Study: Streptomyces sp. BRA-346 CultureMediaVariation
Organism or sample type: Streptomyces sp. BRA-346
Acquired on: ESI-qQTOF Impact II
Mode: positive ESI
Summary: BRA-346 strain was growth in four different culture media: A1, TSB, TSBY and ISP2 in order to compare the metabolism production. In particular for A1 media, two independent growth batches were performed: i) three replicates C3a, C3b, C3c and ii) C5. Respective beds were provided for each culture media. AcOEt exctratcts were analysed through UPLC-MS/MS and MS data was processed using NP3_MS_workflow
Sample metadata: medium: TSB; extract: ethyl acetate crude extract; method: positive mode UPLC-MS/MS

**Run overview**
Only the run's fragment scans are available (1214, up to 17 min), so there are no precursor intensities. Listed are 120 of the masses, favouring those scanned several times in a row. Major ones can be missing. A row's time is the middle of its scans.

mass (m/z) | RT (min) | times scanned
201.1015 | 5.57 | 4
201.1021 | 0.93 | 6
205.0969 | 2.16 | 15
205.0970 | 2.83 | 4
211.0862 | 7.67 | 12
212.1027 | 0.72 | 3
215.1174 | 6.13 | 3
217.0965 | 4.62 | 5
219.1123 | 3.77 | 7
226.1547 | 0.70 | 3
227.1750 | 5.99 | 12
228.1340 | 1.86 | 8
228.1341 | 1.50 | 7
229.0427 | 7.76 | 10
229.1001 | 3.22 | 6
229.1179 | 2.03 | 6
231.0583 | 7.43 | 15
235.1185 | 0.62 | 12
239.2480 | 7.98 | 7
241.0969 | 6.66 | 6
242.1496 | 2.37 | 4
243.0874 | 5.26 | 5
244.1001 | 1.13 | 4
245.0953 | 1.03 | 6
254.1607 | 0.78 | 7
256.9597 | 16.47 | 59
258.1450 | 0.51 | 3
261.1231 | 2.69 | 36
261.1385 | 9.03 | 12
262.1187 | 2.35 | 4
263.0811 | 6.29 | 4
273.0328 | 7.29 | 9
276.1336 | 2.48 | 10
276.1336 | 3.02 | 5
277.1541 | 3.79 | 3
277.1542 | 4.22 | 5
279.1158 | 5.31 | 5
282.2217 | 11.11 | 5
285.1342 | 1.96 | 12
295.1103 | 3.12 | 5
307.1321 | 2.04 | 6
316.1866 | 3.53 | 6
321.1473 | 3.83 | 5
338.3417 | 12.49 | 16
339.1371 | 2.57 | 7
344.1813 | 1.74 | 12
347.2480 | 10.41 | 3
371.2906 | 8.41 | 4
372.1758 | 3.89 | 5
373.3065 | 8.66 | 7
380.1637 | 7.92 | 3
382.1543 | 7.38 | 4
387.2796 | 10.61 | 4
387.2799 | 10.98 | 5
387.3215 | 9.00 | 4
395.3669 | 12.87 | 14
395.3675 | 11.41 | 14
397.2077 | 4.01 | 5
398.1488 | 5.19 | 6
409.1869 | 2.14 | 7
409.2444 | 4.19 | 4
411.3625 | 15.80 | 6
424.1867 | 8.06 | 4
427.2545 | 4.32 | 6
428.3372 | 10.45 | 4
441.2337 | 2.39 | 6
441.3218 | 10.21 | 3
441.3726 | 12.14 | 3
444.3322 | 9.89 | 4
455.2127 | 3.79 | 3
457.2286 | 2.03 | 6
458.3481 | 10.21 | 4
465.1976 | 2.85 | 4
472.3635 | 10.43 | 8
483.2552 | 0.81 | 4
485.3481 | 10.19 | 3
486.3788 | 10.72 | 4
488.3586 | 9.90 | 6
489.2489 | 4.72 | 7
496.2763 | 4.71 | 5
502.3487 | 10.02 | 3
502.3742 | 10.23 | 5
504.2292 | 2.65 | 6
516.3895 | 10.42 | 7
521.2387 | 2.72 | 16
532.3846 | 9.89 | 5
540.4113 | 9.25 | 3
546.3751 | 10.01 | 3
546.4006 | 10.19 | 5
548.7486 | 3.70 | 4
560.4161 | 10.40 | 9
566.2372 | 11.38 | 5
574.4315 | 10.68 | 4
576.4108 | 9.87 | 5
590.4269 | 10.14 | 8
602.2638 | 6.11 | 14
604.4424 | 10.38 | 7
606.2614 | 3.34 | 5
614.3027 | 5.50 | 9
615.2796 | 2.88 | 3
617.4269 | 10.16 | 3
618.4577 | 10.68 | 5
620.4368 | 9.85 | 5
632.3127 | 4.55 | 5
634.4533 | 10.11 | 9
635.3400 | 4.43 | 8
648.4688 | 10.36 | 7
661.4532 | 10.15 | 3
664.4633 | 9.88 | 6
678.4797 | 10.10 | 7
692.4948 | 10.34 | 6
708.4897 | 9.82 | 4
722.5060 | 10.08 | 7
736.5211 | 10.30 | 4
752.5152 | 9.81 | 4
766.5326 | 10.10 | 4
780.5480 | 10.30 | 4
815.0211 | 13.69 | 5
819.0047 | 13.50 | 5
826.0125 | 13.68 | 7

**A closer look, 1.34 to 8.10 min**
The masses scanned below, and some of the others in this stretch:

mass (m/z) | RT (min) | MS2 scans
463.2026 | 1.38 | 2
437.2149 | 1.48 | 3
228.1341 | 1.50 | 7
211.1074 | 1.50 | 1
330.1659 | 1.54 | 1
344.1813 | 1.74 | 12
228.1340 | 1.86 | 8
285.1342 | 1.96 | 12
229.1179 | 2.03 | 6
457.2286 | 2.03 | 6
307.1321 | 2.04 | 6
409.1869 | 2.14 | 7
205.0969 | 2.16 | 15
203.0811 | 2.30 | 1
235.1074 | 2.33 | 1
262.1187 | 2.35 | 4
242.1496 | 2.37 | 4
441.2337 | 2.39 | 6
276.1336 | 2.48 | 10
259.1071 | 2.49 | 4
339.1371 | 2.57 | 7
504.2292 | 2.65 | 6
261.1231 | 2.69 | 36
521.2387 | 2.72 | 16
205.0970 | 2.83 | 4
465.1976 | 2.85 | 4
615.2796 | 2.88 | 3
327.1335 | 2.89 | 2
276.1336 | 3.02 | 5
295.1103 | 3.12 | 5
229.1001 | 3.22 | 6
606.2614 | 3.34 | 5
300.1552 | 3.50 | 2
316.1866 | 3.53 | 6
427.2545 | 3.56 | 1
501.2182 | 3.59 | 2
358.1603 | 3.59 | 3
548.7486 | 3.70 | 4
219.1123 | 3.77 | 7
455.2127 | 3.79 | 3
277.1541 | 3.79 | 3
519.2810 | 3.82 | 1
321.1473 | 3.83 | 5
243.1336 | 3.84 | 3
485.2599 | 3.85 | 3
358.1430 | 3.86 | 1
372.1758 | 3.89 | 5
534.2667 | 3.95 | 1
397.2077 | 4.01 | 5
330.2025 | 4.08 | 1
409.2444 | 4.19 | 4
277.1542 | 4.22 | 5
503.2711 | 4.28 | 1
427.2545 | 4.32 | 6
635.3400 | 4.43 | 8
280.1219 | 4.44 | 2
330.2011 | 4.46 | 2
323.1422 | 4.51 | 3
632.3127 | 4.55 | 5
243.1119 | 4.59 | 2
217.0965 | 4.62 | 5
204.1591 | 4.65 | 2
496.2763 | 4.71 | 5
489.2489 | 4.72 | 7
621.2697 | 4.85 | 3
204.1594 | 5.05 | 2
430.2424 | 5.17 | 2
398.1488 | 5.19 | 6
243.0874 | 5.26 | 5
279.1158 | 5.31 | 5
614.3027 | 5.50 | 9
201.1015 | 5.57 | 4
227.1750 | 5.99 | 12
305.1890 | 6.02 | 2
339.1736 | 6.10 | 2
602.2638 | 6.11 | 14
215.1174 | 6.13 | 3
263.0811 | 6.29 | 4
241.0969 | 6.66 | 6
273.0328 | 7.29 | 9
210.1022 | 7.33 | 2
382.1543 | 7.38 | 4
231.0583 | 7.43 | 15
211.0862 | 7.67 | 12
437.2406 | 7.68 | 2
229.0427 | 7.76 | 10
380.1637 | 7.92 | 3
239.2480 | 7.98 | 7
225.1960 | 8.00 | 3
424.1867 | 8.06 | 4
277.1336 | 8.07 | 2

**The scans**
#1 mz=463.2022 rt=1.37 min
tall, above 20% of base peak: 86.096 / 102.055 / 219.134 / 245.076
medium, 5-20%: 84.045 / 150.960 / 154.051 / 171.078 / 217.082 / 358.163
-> Likely formula C18H30N4O10 ([M+H]+, ion C18H31N4O10+). Likely class: Polypeptides.
Structure candidates for C18H30N4O10 [M+H]+, most likely first:
- CC(C)CC(NC(=O)C(CCC(=O)O)NC(=O)C(N)CC(=O)O)C(=O)NC(CO)C(=O)O (in silico) (0.06)
- CCC(C)C(NC(=O)C(CCC(=O)O)NC(=O)C(N)CC(=O)O)C(=O)NC(CO)C(=O)O (in silico) (0.04)
- none of these (0.90)
Peak formulas, by exact mass:
- m/z 84.045 C4H6NO+
- m/z 86.096 C5H12N+
- m/z 102.055 C4H8NO2+
- m/z 217.082 C8H13N2O5+
- m/z 219.134 C9H19N2O4+
- m/z 245.076 C9H13N2O6+

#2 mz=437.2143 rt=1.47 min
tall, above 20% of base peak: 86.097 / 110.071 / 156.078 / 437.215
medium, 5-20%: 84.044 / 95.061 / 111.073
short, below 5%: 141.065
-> Ion formula C19H29N6O6+; adduct and structure open. Likely class: Polypeptides.
Peak formulas, by exact mass:
- m/z 84.044 C4H6NO+
- m/z 86.097 C5H12N+
- m/z 95.061 C5H7N2+
- m/z 110.071 C5H8N3+
- m/z 141.065 C6H9N2O2+
- m/z 437.215 C19H29N6O6+ (precursor)

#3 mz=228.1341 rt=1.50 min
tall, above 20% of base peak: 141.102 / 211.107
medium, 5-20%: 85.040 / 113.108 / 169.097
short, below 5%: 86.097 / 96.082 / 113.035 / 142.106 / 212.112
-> Likely formula C10H17N3O3 ([M+H]+, ion C10H18N3O3+). Likely class: Carboxylic acids and derivatives.
Structure candidates for C10H17N3O3 [M+H]+, most likely first:
- Cordycedipeptide A, CCC(C)C1NC(=O)C(CC(N)=O)NC1=O (0.39)
- CC(C)CC1NC(=O)C(CC(N)=O)NC1=O (0.20)
- none of these (0.41)
Peak formulas, by exact mass:
- m/z 85.040 C3H5N2O+ (loss of C7H13NO2)
- m/z 86.097 C5H12N+ (loss of C5H6N2O3)
- m/z 96.082 C6H10N+ (loss of C4H8N2O3)
- m/z 113.108 C6H13N2+ (loss of C4H5NO3)
- m/z 141.102 C7H13N2O+ (loss of C3H5NO2)
- m/z 169.097 C8H13N2O2+ (loss of C2H5NO)
- m/z 211.107 C10H15N2O3+ (loss of NH3)

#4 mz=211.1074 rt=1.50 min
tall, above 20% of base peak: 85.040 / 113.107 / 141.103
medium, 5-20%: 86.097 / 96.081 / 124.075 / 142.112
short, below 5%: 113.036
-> Appears at about the same time as scan 3, and the two masses fit one molecule, C10H17N3O3, as [M+H]+ there and [M+H-NH3]+ here. That would make the ion C10H15N2O3+.
Structure candidates for C10H14N2O3 [M+H]+, most likely first:
- 1-acetyl-3-(2-methylpropylidene)piperazine-2,5-dione, CC(=O)N1CC(=O)NC(=CC(C)C)C1=O (0.16)
- none of these (0.84)
Peak formulas, by exact mass:
- m/z 85.040 C3H5N2O+ (loss of C7H10O2)
- m/z 86.097 C5H12N+ (loss of C5H3NO3)
- m/z 96.081 C6H10N+ (loss of C4H5NO3)
- m/z 113.107 C6H13N2+ (loss of C4H2O3)
- m/z 124.075 C7H10NO+ (loss of C3H5NO2)
- m/z 141.103 C7H13N2O+ (loss of C3H2O2)

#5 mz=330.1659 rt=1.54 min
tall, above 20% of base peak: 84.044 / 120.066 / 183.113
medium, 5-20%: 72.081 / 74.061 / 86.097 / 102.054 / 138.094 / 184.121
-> Ion formula C14H24N3O6+; adduct and structure open.
Peak formulas, by exact mass:
- m/z 72.081 C4H10N+
- m/z 84.044 C4H6NO+
- m/z 86.097 C5H12N+
- m/z 120.066 C4H10NO3+
- m/z 183.113 C9H15N2O2+ (loss of C5H9NO4)

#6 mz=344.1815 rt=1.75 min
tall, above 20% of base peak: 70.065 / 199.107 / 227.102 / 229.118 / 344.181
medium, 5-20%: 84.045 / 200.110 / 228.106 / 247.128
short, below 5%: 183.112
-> Tentatively Pro-Glu-Val, CC(C)C(NC(=O)C(CCC(=O)O)NC(=O)C1CCCN1)C(=O)O or a related isomer (C15H25N3O6, [M+H]+). Likely class: Carboxylic acids and derivatives.
Peak formulas, by exact mass:
- m/z 70.065 C4H8N+
- m/z 84.045 C4H6NO+
- m/z 199.107 C9H15N2O3+ (loss of C6H11NO3)
- m/z 227.102 C10H15N2O4+ (loss of C5H11NO2)
- m/z 229.118 C10H17N2O4+ (loss of C5H9NO2)
- m/z 247.128 C10H19N2O5+ (loss of C5H7NO)
- m/z 344.181 C15H26N3O6+ (precursor)

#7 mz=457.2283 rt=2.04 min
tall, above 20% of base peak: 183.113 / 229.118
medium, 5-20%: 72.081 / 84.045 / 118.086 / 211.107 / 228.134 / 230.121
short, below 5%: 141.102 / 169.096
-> Ion formula C20H33N4O8+; adduct and structure open. Likely class: Carboxylic acids and derivatives. Another ion of the same compound would help confirm this.
Peak formulas, by exact mass:
- m/z 72.081 C4H10N+
- m/z 84.045 C4H6NO+
- m/z 118.086 C5H12NO2+
- m/z 183.113 C9H15N2O2+
- m/z 211.107 C10H15N2O3+
- m/z 228.134 C10H18N3O3+
- m/z 229.118 C10H17N2O4+

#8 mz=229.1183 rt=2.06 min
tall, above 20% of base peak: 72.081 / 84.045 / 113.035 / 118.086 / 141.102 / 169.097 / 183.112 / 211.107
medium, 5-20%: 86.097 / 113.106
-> Ion formula C10H17N2O4+; adduct and structure open. Likely class: Carboxylic acids and derivatives.
Peak formulas, by exact mass:
- m/z 72.081 C4H10N+ (loss of C6H7NO4)
- m/z 84.045 C4H6NO+ (loss of C6H11NO3)
- m/z 86.097 C5H12N+ (loss of C5H5NO4)
- m/z 113.035 C4H5N2O2+ (loss of C6H12O2)
- m/z 118.086 C5H12NO2+ (loss of C5H5NO2)
- m/z 141.102 C7H13N2O+ (loss of C3H4O3)
- m/z 169.097 C8H13N2O2+ (loss of C2H4O2)
- m/z 183.112 C9H15N2O2+ (loss of CH2O2)
- m/z 211.107 C10H15N2O3+ (loss of H2O)

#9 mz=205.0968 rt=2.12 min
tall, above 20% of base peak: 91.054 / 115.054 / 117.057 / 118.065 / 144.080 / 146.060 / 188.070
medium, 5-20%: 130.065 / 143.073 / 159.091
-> Putatively Tryptophan (C11H12N2O2, [M+H]+): NC(Cc1c[nH]c2ccccc12)C(=O)O Regioisomers cannot be ruled out by MS2. Belongs to Organoheterocyclic compounds > Indoles and derivatives.
Peak formulas, by exact mass:
- m/z 91.054 C7H7+ (loss of C4H6N2O2)
- m/z 115.054 C9H7+ (loss of C2H6N2O2)
- m/z 117.057 C8H7N+•
- m/z 118.065 C8H8N+ from *c1c[nH]c2ccccc12
- m/z 130.065 C9H8N+ indolylmethyl (quinolinium)
- m/z 143.073 C10H9N+•
- m/z 144.080 C10H10N+ (loss of CH3NO2)
- m/z 146.060 C9H8NO+ (loss of C2H5NO)
- m/z 159.091 C10H11N2+ tryptophan immonium
- m/z 188.070 C11H10NO2+ (loss of NH3)

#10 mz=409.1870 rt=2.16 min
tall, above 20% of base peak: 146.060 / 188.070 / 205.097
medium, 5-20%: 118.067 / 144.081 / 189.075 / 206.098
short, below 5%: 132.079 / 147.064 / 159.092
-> Comes out with scan 9, and the two masses fit one molecule, C11H12N2O2, as [M+H]+ there and [2M+H]+ here. That would make the ion C22H25N4O4+.
Peak formulas, by exact mass:
- m/z 144.081 C10H10N+
- m/z 146.060 C9H8NO+
- m/z 188.070 C11H10NO2+
- m/z 205.097 C11H13N2O2+

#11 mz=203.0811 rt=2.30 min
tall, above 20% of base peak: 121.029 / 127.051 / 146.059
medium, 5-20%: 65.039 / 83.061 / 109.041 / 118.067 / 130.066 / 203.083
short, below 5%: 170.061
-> Likely formula C11H10N2O2 ([M+H]+, ion C11H11N2O2+).

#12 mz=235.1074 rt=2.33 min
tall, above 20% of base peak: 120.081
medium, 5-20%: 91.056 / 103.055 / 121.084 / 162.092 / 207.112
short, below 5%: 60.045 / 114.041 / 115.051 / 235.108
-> Likely formula C12H14N2O3 ([M+H]+, ion C12H15N2O3+). Likely class: Carboxylic acids and derivatives.
Structure candidates for C12H14N2O3 [M+H]+, most likely first:
- CYCLO(-PHE-SER), O=C1NC(Cc2ccccc2)C(=O)NC1CO (0.43)
- 6-benzyl-3-hydroxy-3-methylpiperazine-2,5-dione, CC1(O)NC(=O)C(Cc2ccccc2)NC1=O (0.06)
- NC(CO)C1=NC(Cc2ccccc2)C(=O)O1 (in silico) (0.03)
- none of these (0.48)
Peak formulas, by exact mass:
- m/z 103.055 C8H7+ (loss of C4H8N2O3)
- m/z 120.081 C8H10N+ (loss of C4H5NO3)
- m/z 162.092 C10H12NO+ (loss of C2H3NO2)
- m/z 207.112 C11H15N2O2+ (loss of CO)
- m/z 235.108 C12H15N2O3+ (precursor)

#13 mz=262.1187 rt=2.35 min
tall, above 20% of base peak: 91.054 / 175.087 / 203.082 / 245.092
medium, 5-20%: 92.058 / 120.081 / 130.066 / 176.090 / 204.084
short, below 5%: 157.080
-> Likely formula C13H15N3O3 ([M+H]+, ion C13H16N3O3+).
Structure candidates for C13H15N3O3 [M+H]+, most likely first:
- 2-[(2S,5S)-5-benzyl-3,6-dioxopiperazin-2-yl]acetamide, NC(=O)CC1NC(=O)C(Cc2ccccc2)NC1=O (in silico) (0.21)
- none of these (0.79)
Peak formulas, by exact mass:
- m/z 91.054 C7H7+ (loss of C6H9N3O3)
- m/z 120.081 C8H10N+ (loss of C5H6N2O3)
- m/z 130.066 C9H8N+ (loss of C4H8N2O3)
- m/z 175.087 C10H11N2O+ (loss of C3H5NO2)
- m/z 203.082 C11H11N2O2+ (loss of C2H5NO)
- m/z 245.092 C13H13N2O3+ (loss of NH3)

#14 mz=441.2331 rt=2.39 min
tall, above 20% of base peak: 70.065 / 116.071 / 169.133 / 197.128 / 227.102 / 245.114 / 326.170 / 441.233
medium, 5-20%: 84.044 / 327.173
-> Likely formula C20H32N4O7 ([M+H]+, ion C20H33N4O7+). Likely class: Polypeptides.
Structure candidates for C20H32N4O7 [M+H]+, most likely first:
- CC(C)C(NC(=O)C1CCCN1)C(=O)NC(CCC(=O)O)C(=O)N1CCCC1C(=O)O (in silico) (0.22)
- none of these (0.78)
Peak formulas, by exact mass:
- m/z 70.065 C4H8N+
- m/z 84.044 C4H6NO+
- m/z 116.071 C5H10NO2+
- m/z 169.133 C9H17N2O+
- m/z 197.128 C10H17N2O2+
- m/z 227.102 C10H15N2O4+
- m/z 245.114 C10H17N2O5+ (loss of C10H16N2O2)
- m/z 326.170 C15H24N3O5+ (loss of C5H9NO2)
- m/z 441.233 C20H33N4O7+ (precursor)

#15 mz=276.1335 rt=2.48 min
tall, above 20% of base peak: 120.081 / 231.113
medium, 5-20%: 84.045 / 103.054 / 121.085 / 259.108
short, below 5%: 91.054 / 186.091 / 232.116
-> Ion formula C14H18N3O3+; adduct and structure open. Likely class: Carboxylic acids and derivatives.
Peak formulas, by exact mass:
- m/z 84.045 C4H6NO+ (loss of C10H12N2O2)
- m/z 103.054 C8H7+ (loss of C6H11N3O3)
- m/z 120.081 C8H10N+ (loss of C6H8N2O3)
- m/z 231.113 C13H15N2O2+ (loss of CH3NO)
- m/z 259.108 C14H15N2O3+ (loss of NH3)

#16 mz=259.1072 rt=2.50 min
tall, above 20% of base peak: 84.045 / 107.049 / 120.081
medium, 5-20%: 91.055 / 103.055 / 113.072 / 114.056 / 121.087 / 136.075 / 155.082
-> Ion formula C14H15N2O3+; adduct and structure open. Likely class: Carboxylic acids and derivatives.
Peak formulas, by exact mass:
- m/z 84.045 C4H6NO+ (loss of C10H9NO2)
- m/z 91.055 C7H7+ (loss of C7H8N2O3)
- m/z 103.055 C8H7+ (loss of C6H8N2O3)
- m/z 107.049 C7H7O+ (loss of C7H8N2O2)
- m/z 113.072 C5H9N2O+ (loss of C9H6O2)
- m/z 114.056 C5H8NO2+ (loss of C9H7NO)
- m/z 120.081 C8H10N+ (loss of C6H5NO3)
- m/z 136.075 C8H10NO+ (loss of C6H5NO2)
- m/z 155.082 C7H11N2O2+ (loss of C7H4O)

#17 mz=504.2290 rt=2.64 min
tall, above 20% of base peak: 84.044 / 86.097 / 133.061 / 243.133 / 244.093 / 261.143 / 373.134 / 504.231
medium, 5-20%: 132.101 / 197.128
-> Likely formula C20H33N5O10 ([M+H]+, ion C20H34N5O10+).
Peak formulas, by exact mass:
- m/z 84.044 C4H6NO+
- m/z 86.097 C5H12N+
- m/z 132.101 C6H14NO2+
- m/z 133.061 C4H9N2O3+
- m/z 197.128 C10H17N2O2+
- m/z 243.133 C11H19N2O4+
- m/z 244.093 C9H14N3O5+
- m/z 373.134 C14H21N4O8+ (loss of C6H13NO2)
- m/z 504.231 C20H34N5O10+ (precursor)

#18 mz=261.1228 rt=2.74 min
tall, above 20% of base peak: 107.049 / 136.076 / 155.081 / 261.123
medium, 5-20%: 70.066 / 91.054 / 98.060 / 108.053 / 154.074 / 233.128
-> Putatively cyclo(tyrosyl-prolyl) (C14H16N2O3, [M+H]+): O=C1NC(Cc2ccc(O)cc2)C(=O)N2CCCC12. (Carboxylic acids and derivatives).
Peak formulas, by exact mass:
- m/z 70.066 C4H8N+ pyrrolinium (proline/pyrrolidine immonium)
- m/z 91.054 C7H7+ benzyl/tropylium
- m/z 98.060 C5H8NO+ (loss of C9H9NO2)
- m/z 107.049 C7H7O+ hydroxybenzyl
- m/z 136.076 C8H10NO+ tyrosine immonium
- m/z 154.074 C7H10N2O2+•
- m/z 155.081 C7H11N2O2+ from *C1NC(=O)C2CCCN2C1=O
- m/z 233.128 C13H17N2O2+ (loss of CO)
- m/z 261.123 C14H17N2O3+ (precursor)

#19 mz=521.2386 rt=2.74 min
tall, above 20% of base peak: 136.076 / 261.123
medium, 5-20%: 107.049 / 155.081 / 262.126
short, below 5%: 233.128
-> Appears at about the same time as scan 18, and together they fit one molecule, C14H16N2O3, as [M+H]+ there and [2M+H]+ here. The ion is then C28H33N4O6+.
Peak formulas, by exact mass:
- m/z 107.049 C7H7O+
- m/z 136.076 C8H10NO+
- m/z 155.081 C7H11N2O2+
- m/z 261.123 C14H17N2O3+

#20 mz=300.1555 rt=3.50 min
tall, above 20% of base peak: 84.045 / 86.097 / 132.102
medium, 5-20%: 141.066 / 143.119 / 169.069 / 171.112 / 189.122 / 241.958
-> Likely formula C13H21N3O5 ([M+H]+, ion C13H22N3O5+). Likely class: Carboxylic acids and derivatives.
Structure candidates for C13H21N3O5 [M+H]+, most likely first:
- CC(C)CC(NC(=O)CNC(=O)C1CCC(=O)N1)C(=O)O (in silico) (0.15)
- none of these (0.85)
Peak formulas, by exact mass:
- m/z 84.045 C4H6NO+
- m/z 86.097 C5H12N+
- m/z 132.102 C6H14NO2+ (loss of C7H8N2O3)
- m/z 141.066 C6H9N2O2+ (loss of C7H13NO3)
- m/z 143.119 C7H15N2O+ (loss of C6H7NO4)
- m/z 171.112 C8H15N2O2+ (loss of C5H7NO3)
- m/z 189.122 C8H17N2O3+ (loss of C5H5NO2)

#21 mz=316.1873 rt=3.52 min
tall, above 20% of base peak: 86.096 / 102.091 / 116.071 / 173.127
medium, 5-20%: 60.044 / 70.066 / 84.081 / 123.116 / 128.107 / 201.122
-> Likely formula C14H25N3O5 ([M+H]+, ion C14H26N3O5+). Likely class: Carboxylic acids and derivatives.
Structure candidates for C14H25N3O5 [M+H]+, most likely first:
- Ser-Ile-Pro, CCC(C)C(NC(=O)C(N)CO)C(=O)N1CCCC1C(=O)O (0.22)
- Ser-Leu-Pro, CC(C)CC(NC(=O)C(N)CO)C(=O)N1CCCC1C(=O)O (0.17)
- none of these (0.61)
Peak formulas, by exact mass:
- m/z 60.044 C2H6NO+
- m/z 70.066 C4H8N+
- m/z 84.081 C5H10N+
- m/z 86.096 C5H12N+
- m/z 102.091 C5H12NO+
- m/z 116.071 C5H10NO2+
- m/z 123.116 C9H15+ (loss of C5H11N3O5)
- m/z 128.107 C7H14NO+ (loss of C7H12N2O4)
- m/z 201.122 C9H17N2O3+ (loss of C5H9NO2)

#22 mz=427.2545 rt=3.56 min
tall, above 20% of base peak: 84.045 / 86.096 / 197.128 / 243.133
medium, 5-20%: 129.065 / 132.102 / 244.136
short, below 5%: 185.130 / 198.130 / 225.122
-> Best ion formula, uncertain: C20H35N4O6+.
Peak formulas, by exact mass:
- m/z 84.045 C4H6NO+
- m/z 86.096 C5H12N+
- m/z 129.065 C5H9N2O2+
- m/z 132.102 C6H14NO2+
- m/z 197.128 C10H17N2O2+
- m/z 243.133 C11H19N2O4+ (loss of C9H16N2O2)

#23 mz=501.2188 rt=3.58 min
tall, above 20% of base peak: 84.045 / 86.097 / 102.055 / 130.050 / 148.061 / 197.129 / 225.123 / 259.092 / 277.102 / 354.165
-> Likely formula C21H32N4O10 ([M+H]+, ion C21H33N4O10+).
Structure candidates for C21H32N4O10 [M+H]+, most likely first:
- CC(C)CC(NC(=O)C1CCC(=O)N1)C(=O)NC(CCC(=O)O)C(=O)NC(CCC(=O)O)C(=O)O (in silico) (0.13)
- CCC(C)C(NC(=O)C1CCC(=O)N1)C(=O)NC(CCC(=O)O)C(=O)NC(CCC(=O)O)C(=O)O (in silico) (0.05)
- none of these (0.82)
Peak formulas, by exact mass:
- m/z 84.045 C4H6NO+
- m/z 86.097 C5H12N+
- m/z 102.055 C4H8NO2+
- m/z 130.050 C5H8NO3+
- m/z 148.061 C5H10NO4+
- m/z 197.129 C10H17N2O2+
- m/z 225.123 C11H17N2O3+
- m/z 259.092 C10H15N2O6+
- m/z 277.102 C10H17N2O7+
- m/z 354.165 C16H24N3O6+ (loss of C5H9NO4)

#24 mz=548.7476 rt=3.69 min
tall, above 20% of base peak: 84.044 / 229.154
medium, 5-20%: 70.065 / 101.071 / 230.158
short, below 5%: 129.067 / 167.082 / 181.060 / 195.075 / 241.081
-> Fragments with one fitting formula: 101.071 C4H9N2O+, 84.044 C4H6NO+, 70.065 C4H8N+. Possible markers: 84.044 (glutamate or glutamine fragment). Formula: undetermined. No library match.

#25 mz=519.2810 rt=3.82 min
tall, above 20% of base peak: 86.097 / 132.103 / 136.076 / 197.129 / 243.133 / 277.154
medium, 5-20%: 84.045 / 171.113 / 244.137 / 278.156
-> Fragments with one fitting formula: 132.103 C6H14NO2+, 86.097 C5H12N+, 84.045 C4H6NO+. Possible markers: 86.097 (leucine or isoleucine immonium). Formula: undetermined. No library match.

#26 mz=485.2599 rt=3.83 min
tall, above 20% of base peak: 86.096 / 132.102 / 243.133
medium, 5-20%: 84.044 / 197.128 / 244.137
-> Best ion formula, uncertain: C22H37N4O8+. Likely class: Carboxylic acids and derivatives.
Peak formulas, by exact mass:
- m/z 84.044 C4H6NO+
- m/z 86.096 C5H12N+
- m/z 132.102 C6H14NO2+
- m/z 197.128 C10H17N2O2+
- m/z 243.133 C11H19N2O4+

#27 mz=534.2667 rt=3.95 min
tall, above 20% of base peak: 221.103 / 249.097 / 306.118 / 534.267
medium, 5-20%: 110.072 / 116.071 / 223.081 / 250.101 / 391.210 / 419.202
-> Likely formula C24H35N7O7 ([M+H]+, ion C24H36N7O7+). Likely class: Polypeptides.
Structure candidates for C24H35N7O7 [M+H]+, most likely first:
- CC(C)CC(NC(=O)CNC(=O)C(Cc1cnc[nH]1)NC(=O)C1CCC(=O)N1)C(=O)N1CCCC1C(=O)O (in silico) (0.08)
- CCC(C)C(NC(=O)CNC(=O)C(Cc1cnc[nH]1)NC(=O)C1CCC(=O)N1)C(=O)N1CCCC1C(=O)O (in silico) (0.05)
- none of these (0.87)
Peak formulas, by exact mass:
- m/z 110.072 C5H8N3+
- m/z 116.071 C5H10NO2+
- m/z 223.081 C8H15O7+
- m/z 306.118 C13H16N5O4+
- m/z 419.202 C19H27N6O5+ (loss of C5H9NO2)
- m/z 534.267 C24H36N7O7+ (precursor)

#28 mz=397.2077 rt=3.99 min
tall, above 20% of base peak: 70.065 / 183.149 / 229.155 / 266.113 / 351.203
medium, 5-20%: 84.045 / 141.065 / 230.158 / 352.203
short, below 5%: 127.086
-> Likely formula C18H28N4O6 ([M+H]+, ion C18H29N4O6+). Likely class: Polypeptides.
Structure candidates for C18H28N4O6 [M+H]+, most likely first:
- CCC(C)C(NC(=O)C1CCCN1C(=O)CNC(=O)C1CCC(=O)N1)C(=O)O (in silico) (0.11)
- CC(C)CC(NC(=O)C1CCCN1C(=O)CNC(=O)C1CCC(=O)N1)C(=O)O (in silico) (0.03)
- none of these (0.86)
Peak formulas, by exact mass:
- m/z 70.065 C4H8N+
- m/z 84.045 C4H6NO+
- m/z 141.065 C6H9N2O2+
- m/z 183.149 C10H19N2O+
- m/z 229.155 C11H21N2O3+ (loss of C7H8N2O3)
- m/z 266.113 C12H16N3O4+ (loss of C6H13NO2)
- m/z 351.203 C17H27N4O4+ (loss of CH2O2)

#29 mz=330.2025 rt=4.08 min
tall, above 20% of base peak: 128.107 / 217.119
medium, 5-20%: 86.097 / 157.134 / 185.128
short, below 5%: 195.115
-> Likely formula C15H27N3O5 ([M+H]+, ion C15H28N3O5+).
Peak formulas, by exact mass:
- m/z 86.097 C5H12N+
- m/z 128.107 C7H14NO+
- m/z 157.134 C8H17N2O+ (loss of C7H11NO4)
- m/z 185.128 C9H17N2O2+ (loss of C6H11NO3)
- m/z 217.119 C9H17N2O4+ (loss of C6H11NO)

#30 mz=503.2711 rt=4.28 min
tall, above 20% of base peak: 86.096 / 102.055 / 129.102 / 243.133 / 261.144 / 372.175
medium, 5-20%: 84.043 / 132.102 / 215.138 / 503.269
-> Tentatively CC(C)CC(N)C(=O)NC(CCC(=O)O)C(=O)NC(CCC(=O)O)C(=O)NC(CC(C)C)C(=O)O or a related isomer (C22H38N4O9, [M+H]+). Likely class: Polypeptides.
Structure candidates for C22H38N4O9 [M+H]+, most likely first:
- CC(C)CC(N)C(=O)NC(CCC(=O)O)C(=O)NC(CCC(=O)O)C(=O)NC(CC(C)C)C(=O)O (0.34)
- none of these (0.66)
Peak formulas, by exact mass:
- m/z 86.096 C5H12N+
- m/z 102.055 C4H8NO2+
- m/z 129.102 C6H13N2O+
- m/z 132.102 C6H14NO2+
- m/z 215.138 C10H19N2O3+
- m/z 243.133 C11H19N2O4+
- m/z 261.144 C11H21N2O5+
- m/z 372.175 C16H26N3O7+ (loss of C6H13NO2)
- m/z 503.269 C22H39N4O9+ (precursor)

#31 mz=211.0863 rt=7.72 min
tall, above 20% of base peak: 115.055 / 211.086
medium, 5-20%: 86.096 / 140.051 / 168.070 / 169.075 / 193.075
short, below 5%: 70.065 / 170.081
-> Tentatively 1-acetyl beta carboline, CC(=O)c1nccc2c1[nH]c1ccccc12 or a related isomer (C13H10N2O, [M+H]+).
Structure candidates for C13H10N2O [M+H]+, most likely first:
- 1-acetyl beta carboline, CC(=O)c1nccc2c1[nH]c1ccccc12 (0.46)
- 1-(1H-perimidin-2-yl)ethanone, CC(=O)C1=Nc2cccc3cccc(c23)N1 (0.06)
- 1-(9H-pyrido[3,4-b]indol-4-yl)ethanone, CC(=O)c1cncc2[nH]c3ccccc3c12 (0.03)
- none of these (0.45)
Peak formulas, by exact mass:
- m/z 115.055 C9H7+ (loss of C4H4N2O)
- m/z 169.075 C11H9N2+ (loss of C2H2O)
- m/z 193.075 C13H9N2+ (loss of H2O)
- m/z 211.086 C13H11N2O+ (precursor)

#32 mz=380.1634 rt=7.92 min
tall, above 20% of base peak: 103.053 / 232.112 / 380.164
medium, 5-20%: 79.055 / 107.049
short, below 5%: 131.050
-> Likely formula C26H22NO2 ([M]+, ion C26H22NO2+).
Structure candidates for C26H22NO2 [M]+, most likely first:
- O=C(O)C(Cc1ccccc1)[n+]1cc(-c2ccccc2)cc(-c2ccccc2)c1 (in silico) (0.07)
- O=C(O)C(Cc1ccccc1)[n+]1c(-c2ccccc2)cccc1-c1ccccc1 (in silico) (0.05)
- none of these (0.88)
Peak formulas, by exact mass:
- m/z 79.055 C6H7+
- m/z 103.053 C8H7+
- m/z 107.049 C7H7O+
- m/z 131.050 C9H7O+
- m/z 232.112 C17H14N+ (loss of C9H8O2)
- m/z 380.164 C26H22NO2+ (precursor)

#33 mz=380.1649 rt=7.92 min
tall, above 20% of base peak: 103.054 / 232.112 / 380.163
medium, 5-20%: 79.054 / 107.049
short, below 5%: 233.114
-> Likely formula C26H22NO2 ([M]+, ion C26H22NO2+).
Structure candidates for C26H22NO2 [M]+, most likely first:
- O=C(O)C(Cc1ccccc1)[n+]1cc(-c2ccccc2)cc(-c2ccccc2)c1 (in silico) (0.07)
- O=C(O)C(Cc1ccccc1)[n+]1c(-c2ccccc2)cccc1-c1ccccc1 (in silico) (0.05)
- none of these (0.88)
Peak formulas, by exact mass:
- m/z 79.054 C6H7+
- m/z 103.054 C8H7+
- m/z 107.049 C7H7O+
- m/z 232.112 C17H14N+ (loss of C9H8O2)
- m/z 380.163 C26H22NO2+ (precursor)

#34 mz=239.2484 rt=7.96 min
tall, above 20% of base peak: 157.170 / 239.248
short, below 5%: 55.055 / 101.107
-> Likely formula C15H30N2 ([M+H]+, ion C15H31N2+). Likely class: Organonitrogen compounds.
Structure candidates for C15H30N2 [M+H]+, most likely first:
- CCCCN(C=NC1CCCCC1)CCCC (in silico) (0.18)
- none of these (0.82)
Peak formulas, by exact mass:
- m/z 55.055 C4H7+ (loss of C11H24N2)
- m/z 101.107 C5H13N2+ (loss of C10H18)
- m/z 157.170 C9H21N2+ (loss of C6H10)
- m/z 239.248 C15H31N2+ (precursor)

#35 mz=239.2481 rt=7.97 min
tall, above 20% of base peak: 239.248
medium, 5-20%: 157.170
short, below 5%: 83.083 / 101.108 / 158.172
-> Likely formula C15H30N2 ([M+H]+, ion C15H31N2+). Likely class: Organonitrogen compounds.
Structure candidates for C15H30N2 [M+H]+, most likely first:
- CCCCN(C=NC1CCCCC1)CCCC (in silico) (0.18)
- none of these (0.82)
Peak formulas, by exact mass:
- m/z 101.108 C5H13N2+ (loss of C10H18)
- m/z 157.170 C9H21N2+ (loss of C6H10)
- m/z 239.248 C15H31N2+ (precursor)

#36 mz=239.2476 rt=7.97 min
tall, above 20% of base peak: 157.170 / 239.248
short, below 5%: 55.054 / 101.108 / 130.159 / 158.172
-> Likely formula C15H30N2 ([M+H]+, ion C15H31N2+). Likely class: Organonitrogen compounds.
Structure candidates for C15H30N2 [M+H]+, most likely first:
- CCCCN(C=NC1CCCCC1)CCCC (in silico) (0.18)
- none of these (0.82)
Peak formulas, by exact mass:
- m/z 101.108 C5H13N2+ (loss of C10H18)
- m/z 157.170 C9H21N2+ (loss of C6H10)
- m/z 239.248 C15H31N2+ (precursor)

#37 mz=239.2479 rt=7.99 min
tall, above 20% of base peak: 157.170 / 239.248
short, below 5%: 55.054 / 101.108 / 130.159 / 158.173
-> Likely formula C15H30N2 ([M+H]+, ion C15H31N2+). Likely class: Organonitrogen compounds.
Structure candidates for C15H30N2 [M+H]+, most likely first:
- CCCCN(C=NC1CCCCC1)CCCC (in silico) (0.18)
- none of these (0.82)
Peak formulas, by exact mass:
- m/z 101.108 C5H13N2+ (loss of C10H18)
- m/z 157.170 C9H21N2+ (loss of C6H10)
- m/z 239.248 C15H31N2+ (precursor)

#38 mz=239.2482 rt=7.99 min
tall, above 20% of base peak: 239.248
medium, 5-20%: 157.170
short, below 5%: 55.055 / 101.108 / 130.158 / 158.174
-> Likely formula C15H30N2 ([M+H]+, ion C15H31N2+). Likely class: Organonitrogen compounds.
Structure candidates for C15H30N2 [M+H]+, most likely first:
- CCCCN(C=NC1CCCCC1)CCCC (in silico) (0.18)
- none of these (0.82)
Peak formulas, by exact mass:
- m/z 101.108 C5H13N2+ (loss of C10H18)
- m/z 130.158 C8H20N+ (loss of C7H11N)
- m/z 157.170 C9H21N2+ (loss of C6H10)
- m/z 239.248 C15H31N2+ (precursor)

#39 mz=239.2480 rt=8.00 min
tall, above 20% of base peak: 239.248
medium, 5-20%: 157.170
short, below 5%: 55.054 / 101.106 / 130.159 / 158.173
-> Likely formula C15H30N2 ([M+H]+, ion C15H31N2+). Likely class: Organonitrogen compounds.
Structure candidates for C15H30N2 [M+H]+, most likely first:
- CCCCN(C=NC1CCCCC1)CCCC (in silico) (0.18)
- none of these (0.82)
Peak formulas, by exact mass:
- m/z 55.054 C4H7+ (loss of C11H24N2)
- m/z 101.106 C5H13N2+ (loss of C10H18)
- m/z 130.159 C8H20N+ (loss of C7H11N)
- m/z 157.170 C9H21N2+ (loss of C6H10)
- m/z 239.248 C15H31N2+ (precursor)

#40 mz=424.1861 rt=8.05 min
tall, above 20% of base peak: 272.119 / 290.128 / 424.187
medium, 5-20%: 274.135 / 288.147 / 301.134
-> Formula candidates: C23H26N3O5+, score 0.58. The first would be C23H25N3O5 as [M+H]+. Under C23H26N3O5+: fragments: 301.134 C20H17N2O+, 290.128 C18H16N3O+. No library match.

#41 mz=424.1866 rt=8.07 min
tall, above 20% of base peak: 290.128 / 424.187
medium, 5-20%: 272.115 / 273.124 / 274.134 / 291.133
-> Formula candidates: C23H26N3O5+, score 0.60. The first would be C23H25N3O5 as [M+H]+. Under C23H26N3O5+: fragments: 290.128 C18H16N3O+, 274.134 C18H16N3+, 273.124 C15H17N2O3+. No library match.

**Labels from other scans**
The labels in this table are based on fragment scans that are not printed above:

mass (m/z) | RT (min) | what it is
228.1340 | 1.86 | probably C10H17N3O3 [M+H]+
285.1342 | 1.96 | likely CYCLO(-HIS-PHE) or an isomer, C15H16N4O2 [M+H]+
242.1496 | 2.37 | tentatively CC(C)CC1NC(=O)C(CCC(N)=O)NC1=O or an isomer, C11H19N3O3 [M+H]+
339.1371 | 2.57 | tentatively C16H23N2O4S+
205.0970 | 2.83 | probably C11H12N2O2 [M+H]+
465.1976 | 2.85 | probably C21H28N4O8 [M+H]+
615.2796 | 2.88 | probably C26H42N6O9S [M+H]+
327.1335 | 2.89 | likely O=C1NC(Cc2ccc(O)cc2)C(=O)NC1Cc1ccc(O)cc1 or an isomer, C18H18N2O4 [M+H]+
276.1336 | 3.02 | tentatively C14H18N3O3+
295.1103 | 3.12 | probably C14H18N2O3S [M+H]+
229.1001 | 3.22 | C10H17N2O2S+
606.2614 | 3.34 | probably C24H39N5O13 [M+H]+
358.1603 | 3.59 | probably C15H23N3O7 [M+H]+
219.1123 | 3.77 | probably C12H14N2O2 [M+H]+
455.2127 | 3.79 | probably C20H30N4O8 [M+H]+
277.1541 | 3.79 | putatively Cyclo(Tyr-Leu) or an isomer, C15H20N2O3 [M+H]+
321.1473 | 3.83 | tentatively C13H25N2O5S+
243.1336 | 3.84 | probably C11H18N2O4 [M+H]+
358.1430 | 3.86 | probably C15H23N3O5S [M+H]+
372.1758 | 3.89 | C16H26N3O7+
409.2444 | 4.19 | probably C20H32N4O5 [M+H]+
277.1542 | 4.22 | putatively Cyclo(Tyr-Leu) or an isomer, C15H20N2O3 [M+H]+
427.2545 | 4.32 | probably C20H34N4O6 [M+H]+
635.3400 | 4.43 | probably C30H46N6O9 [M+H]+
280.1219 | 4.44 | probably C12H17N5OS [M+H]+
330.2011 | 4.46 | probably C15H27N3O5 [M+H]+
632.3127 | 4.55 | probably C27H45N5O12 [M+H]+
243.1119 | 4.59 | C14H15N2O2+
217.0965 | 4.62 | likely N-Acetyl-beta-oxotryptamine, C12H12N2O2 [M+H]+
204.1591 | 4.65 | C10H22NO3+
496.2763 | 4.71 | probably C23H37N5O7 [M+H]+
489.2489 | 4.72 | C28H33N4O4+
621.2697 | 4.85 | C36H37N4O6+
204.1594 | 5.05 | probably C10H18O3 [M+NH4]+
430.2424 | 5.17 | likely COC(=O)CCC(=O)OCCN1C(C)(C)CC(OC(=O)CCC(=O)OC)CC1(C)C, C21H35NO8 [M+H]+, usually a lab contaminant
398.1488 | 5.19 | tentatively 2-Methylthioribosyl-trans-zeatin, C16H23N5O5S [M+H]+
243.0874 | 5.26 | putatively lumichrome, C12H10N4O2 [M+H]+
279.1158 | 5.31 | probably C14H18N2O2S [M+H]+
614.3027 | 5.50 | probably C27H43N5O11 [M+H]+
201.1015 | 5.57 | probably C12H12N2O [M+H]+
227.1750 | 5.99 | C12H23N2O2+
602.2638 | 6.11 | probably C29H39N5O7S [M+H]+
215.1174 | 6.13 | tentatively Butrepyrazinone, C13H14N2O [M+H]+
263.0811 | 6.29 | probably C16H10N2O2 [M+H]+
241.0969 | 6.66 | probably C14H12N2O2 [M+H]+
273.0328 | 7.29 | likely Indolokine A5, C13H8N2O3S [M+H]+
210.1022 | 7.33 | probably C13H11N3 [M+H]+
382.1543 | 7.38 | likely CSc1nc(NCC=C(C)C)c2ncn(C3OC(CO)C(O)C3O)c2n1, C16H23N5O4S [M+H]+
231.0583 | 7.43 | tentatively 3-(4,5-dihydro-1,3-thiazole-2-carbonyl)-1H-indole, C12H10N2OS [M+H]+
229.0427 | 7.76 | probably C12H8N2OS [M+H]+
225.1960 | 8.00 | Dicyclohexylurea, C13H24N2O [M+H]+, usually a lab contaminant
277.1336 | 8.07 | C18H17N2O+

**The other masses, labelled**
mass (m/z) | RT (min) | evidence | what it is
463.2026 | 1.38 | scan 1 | probably C18H30N4O10 [M+H]+
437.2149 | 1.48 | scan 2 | C19H29N6O6+
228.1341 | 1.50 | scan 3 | probably C10H17N3O3 [M+H]+
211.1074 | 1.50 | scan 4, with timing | probably [M+H-NH3]+ of the molecule that gives 228.1341 (C10H17N3O3)
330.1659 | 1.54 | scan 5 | C14H24N3O6+
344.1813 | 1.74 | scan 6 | tentatively Pro-Glu-Val or an isomer, C15H25N3O6 [M+H]+
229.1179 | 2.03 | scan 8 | C10H17N2O4+
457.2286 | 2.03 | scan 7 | probably C20H33N4O8+
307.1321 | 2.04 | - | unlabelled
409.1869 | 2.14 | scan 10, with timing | probably [2M+H]+ of the molecule that gives 205.0969 (putatively Tryptophan)
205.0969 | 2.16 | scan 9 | putatively Tryptophan, C11H12N2O2 [M+H]+
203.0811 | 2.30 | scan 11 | probably C11H10N2O2 [M+H]+
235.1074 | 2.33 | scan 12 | probably C12H14N2O3 [M+H]+
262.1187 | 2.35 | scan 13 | probably C13H15N3O3 [M+H]+
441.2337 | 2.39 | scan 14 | probably C20H32N4O7 [M+H]+
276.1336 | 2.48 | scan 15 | C14H18N3O3+
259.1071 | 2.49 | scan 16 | C14H15N2O3+
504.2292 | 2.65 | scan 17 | probably C20H33N5O10 [M+H]+
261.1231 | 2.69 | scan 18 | putatively cyclo(tyrosyl-prolyl), C14H16N2O3 [M+H]+
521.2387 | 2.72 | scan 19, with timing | probably [2M+H]+ of the molecule that gives 261.1231 (putatively cyclo(tyrosyl-prolyl))
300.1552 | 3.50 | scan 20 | probably C13H21N3O5 [M+H]+
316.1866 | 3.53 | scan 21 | probably C14H25N3O5 [M+H]+
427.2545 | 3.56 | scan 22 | tentatively C20H35N4O6+
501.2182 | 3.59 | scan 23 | probably C21H32N4O10 [M+H]+
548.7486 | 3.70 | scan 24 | unlabelled
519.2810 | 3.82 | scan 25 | unlabelled
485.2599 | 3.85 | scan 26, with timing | probably [2M+H]+ of the molecule that gives 243.1336 (C11H18N2O4)
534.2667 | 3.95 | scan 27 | probably C24H35N7O7 [M+H]+
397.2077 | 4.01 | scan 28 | probably C18H28N4O6 [M+H]+
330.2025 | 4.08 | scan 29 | probably C15H27N3O5 [M+H]+
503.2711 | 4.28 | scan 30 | tentatively CC(C)CC(N)C(=O)NC(CCC(=O)O)C(=O)NC(CCC(=O)O)C(=O)NC(CC(C)C)C(=O)O or an isomer, C22H38N4O9 [M+H]+
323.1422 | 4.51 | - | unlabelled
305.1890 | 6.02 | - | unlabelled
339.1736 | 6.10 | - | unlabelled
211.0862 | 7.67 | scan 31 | tentatively 1-acetyl beta carboline or an isomer, C13H10N2O [M+H]+
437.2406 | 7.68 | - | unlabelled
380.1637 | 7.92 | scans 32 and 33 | probably C26H22NO2 [M]+
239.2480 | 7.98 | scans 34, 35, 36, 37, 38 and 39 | probably C15H30N2 [M+H]+
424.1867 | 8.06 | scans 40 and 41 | unlabelled

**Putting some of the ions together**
- At 1.50 min, 2 masses probably come from one molecule, C10H17N3O3: 228.1341 [M+H]+ and 211.1074 [M+H-NH3]+.
- At 2.16 min, 2 masses probably come from one molecule, putatively Tryptophan (C11H12N2O2): 205.0969 [M+H]+ and 409.1869 [2M+H]+.
- At 2.69 min, 2 masses probably come from one molecule, putatively cyclo(tyrosyl-prolyl) (C14H16N2O3): 261.1231 [M+H]+ and 521.2387 [2M+H]+.
- At 3.84 min, 2 masses probably come from one molecule, C11H18N2O4: 243.1336 [M+H]+ and 485.2599 [2M+H]+.